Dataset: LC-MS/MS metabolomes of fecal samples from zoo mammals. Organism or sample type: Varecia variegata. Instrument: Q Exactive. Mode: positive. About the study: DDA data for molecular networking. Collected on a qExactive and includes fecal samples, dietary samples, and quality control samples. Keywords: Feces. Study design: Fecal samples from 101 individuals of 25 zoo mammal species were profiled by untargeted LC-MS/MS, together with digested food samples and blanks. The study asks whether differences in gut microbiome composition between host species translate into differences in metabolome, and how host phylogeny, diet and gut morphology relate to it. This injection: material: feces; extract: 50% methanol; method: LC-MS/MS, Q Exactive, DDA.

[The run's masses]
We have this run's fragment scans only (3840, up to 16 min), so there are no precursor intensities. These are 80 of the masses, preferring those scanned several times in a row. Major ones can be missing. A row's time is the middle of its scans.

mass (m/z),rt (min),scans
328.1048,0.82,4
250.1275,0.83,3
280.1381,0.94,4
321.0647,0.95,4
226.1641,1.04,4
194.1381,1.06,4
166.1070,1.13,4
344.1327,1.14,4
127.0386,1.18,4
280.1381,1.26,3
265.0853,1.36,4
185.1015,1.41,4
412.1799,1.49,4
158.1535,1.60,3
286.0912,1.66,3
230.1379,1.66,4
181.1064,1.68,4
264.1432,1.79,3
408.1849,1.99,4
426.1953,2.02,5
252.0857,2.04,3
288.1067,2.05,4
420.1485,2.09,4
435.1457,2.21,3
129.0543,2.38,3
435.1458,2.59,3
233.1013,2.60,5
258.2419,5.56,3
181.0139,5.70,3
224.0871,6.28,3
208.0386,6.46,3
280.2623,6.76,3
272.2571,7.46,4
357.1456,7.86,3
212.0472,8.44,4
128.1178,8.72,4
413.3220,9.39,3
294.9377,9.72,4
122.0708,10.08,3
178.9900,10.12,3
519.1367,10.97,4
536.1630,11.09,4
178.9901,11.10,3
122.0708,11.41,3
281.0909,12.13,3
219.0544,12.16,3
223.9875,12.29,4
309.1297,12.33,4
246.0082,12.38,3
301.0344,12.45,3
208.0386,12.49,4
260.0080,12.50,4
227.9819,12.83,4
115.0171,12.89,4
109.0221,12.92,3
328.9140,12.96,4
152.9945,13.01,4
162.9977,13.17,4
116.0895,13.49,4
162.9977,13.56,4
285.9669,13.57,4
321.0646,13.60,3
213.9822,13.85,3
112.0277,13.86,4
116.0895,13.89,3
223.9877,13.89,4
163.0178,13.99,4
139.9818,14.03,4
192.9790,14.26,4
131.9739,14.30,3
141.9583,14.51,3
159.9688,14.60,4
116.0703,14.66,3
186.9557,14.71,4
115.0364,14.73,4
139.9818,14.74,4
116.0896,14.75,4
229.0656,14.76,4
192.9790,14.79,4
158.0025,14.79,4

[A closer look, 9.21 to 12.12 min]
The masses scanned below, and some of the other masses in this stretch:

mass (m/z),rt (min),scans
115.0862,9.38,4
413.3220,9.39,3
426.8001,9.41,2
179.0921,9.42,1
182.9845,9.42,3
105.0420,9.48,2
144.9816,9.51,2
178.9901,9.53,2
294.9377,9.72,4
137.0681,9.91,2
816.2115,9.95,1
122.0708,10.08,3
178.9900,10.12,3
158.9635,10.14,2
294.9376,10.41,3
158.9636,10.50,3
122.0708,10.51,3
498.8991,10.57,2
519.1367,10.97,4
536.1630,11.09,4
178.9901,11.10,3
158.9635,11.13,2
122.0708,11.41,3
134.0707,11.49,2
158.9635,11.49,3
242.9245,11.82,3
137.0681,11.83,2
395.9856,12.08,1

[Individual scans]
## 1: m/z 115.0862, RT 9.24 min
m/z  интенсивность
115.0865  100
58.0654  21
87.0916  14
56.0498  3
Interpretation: Tentatively 1,3-Dimethyl-2-imidazolidinone, CN1CCN(C)C1=O (C5H10N2O, [M+H]+).
Assigned peaks:
  56.0498 C3H6N+ loss of C2H5NO
  58.0654 C3H8N+ loss of C2H3NO
  87.0916 C4H11N2+ loss of CO
  115.0865 C5H11N2O+ (precursor)
Chance of each structure for C5H10N2O [M+H]+:
  1,3-Dimethyl-2-imidazolidinone, CN1CCN(C)C1=O: 0.68
  1-methylpiperazin-2-one, CN1CCNCC1=O: 0.07
  something else: 0.25

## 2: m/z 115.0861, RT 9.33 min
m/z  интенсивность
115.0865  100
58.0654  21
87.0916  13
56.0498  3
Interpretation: Tentatively 1,3-Dimethyl-2-imidazolidinone, CN1CCN(C)C1=O (C5H10N2O, [M+H]+).
Assigned peaks:
  56.0498 C3H6N+ loss of C2H5NO
  58.0654 C3H8N+ loss of C2H3NO
  87.0916 C4H11N2+ loss of CO
  115.0865 C5H11N2O+ (precursor)
Chance of each structure for C5H10N2O [M+H]+:
  1,3-Dimethyl-2-imidazolidinone, CN1CCN(C)C1=O: 0.68
  1-methylpiperazin-2-one, CN1CCNCC1=O: 0.07
  something else: 0.25

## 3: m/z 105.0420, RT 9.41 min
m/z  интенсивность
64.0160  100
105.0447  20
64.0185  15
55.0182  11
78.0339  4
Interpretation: Best ion formula, uncertain: C4H6N2Na+. A better scan would help confirm this.
Assigned peaks:
  64.0160 C2H3NNa+ loss of C2H3N
  64.0185 C4H2N+

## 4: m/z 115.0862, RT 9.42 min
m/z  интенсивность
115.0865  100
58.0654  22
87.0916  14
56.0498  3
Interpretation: Tentatively 1,3-Dimethyl-2-imidazolidinone, CN1CCN(C)C1=O (C5H10N2O, [M+H]+).
Assigned peaks:
  56.0498 C3H6N+ loss of C2H5NO
  58.0654 C3H8N+ loss of C2H3NO
  87.0916 C4H11N2+ loss of CO
  115.0865 C5H11N2O+ (precursor)
Chance of each structure for C5H10N2O [M+H]+:
  1,3-Dimethyl-2-imidazolidinone, CN1CCN(C)C1=O: 0.68
  1-methylpiperazin-2-one, CN1CCNCC1=O: 0.07
  something else: 0.25

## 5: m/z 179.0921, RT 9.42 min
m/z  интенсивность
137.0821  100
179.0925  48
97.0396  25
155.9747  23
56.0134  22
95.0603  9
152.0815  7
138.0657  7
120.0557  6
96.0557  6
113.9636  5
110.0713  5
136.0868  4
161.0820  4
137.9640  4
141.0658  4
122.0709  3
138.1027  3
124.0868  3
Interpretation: Best ion formula, uncertain: C8H11N4O+.
Assigned peaks:
  56.0134 C2H2NO+
  95.0603 C5H7N2+ loss of C3H4N2O
  96.0557 C4H6N3+ loss of C4H5NO
  97.0396 C4H5N2O+ loss of C4H6N2
  110.0713 C5H8N3+ loss of C3H3NO
  120.0557 C6H6N3+ loss of C2H5NO
  136.0868 C7H10N3+ loss of HNCO
  137.0821 C6H9N4+ loss of C2H2O
  138.0657 C6H8N3O+ loss of C2H3N
  152.0815 C7H10N3O+ loss of HCN
  161.0820 C8H9N4+ loss of H2O
  179.0925 C8H11N4O+ (precursor)

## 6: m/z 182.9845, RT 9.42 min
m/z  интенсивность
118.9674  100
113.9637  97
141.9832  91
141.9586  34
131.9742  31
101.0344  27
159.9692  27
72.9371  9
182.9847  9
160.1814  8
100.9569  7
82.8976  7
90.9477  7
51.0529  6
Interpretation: Reads as inorganic or metal-containing ion.

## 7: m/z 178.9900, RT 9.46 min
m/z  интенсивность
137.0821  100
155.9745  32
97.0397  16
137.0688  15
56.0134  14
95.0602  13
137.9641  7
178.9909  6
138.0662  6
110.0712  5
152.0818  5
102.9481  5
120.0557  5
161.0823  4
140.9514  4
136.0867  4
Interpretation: Formula: undetermined. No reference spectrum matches.

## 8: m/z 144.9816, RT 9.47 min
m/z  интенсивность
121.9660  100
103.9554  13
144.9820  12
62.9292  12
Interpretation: Reads as inorganic or metal-containing ion.

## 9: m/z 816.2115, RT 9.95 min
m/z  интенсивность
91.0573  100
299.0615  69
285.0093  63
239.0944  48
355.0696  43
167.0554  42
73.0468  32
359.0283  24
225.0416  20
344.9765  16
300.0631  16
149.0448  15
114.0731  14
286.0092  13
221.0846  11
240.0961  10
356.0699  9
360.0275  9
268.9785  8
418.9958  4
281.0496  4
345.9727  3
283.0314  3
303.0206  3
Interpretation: Reads as siloxane background ion.

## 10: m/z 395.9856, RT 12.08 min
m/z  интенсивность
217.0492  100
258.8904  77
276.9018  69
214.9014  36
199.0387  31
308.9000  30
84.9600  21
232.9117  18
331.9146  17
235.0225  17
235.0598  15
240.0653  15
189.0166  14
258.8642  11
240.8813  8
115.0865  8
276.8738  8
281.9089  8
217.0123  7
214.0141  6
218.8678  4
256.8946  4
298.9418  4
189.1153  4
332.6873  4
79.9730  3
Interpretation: Reads as inorganic or metal-containing ion.

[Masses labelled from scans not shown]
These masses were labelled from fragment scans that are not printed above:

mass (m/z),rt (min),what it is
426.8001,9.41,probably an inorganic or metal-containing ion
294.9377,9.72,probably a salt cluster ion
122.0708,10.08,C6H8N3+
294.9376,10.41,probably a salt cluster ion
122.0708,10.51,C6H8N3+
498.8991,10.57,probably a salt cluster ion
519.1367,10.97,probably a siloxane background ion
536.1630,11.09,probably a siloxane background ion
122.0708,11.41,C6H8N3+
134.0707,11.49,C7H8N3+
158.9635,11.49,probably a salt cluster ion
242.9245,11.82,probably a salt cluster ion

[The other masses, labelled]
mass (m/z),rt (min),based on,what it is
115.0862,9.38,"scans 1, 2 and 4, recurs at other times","tentatively 1,3-Dimethyl-2-imidazolidinone, C5H10N2O [M+H]+ (perhaps background, or a peak's tail)"
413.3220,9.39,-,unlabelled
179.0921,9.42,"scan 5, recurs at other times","tentatively C8H11N4O+ (perhaps background, or a peak's tail)"
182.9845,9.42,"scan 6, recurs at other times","probably an inorganic or metal-containing ion (perhaps background, or a peak's tail)"
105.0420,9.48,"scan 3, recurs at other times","tentatively C4H6N2Na+ (perhaps background, or a peak's tail)"
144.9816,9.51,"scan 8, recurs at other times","probably an inorganic or metal-containing ion (perhaps background, or a peak's tail)"
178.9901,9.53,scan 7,unlabelled
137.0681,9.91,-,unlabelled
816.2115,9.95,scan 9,probably a siloxane background ion
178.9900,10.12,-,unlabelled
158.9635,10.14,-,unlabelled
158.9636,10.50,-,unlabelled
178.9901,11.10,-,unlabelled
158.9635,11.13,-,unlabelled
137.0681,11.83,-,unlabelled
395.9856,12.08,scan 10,probably an inorganic or metal-containing ion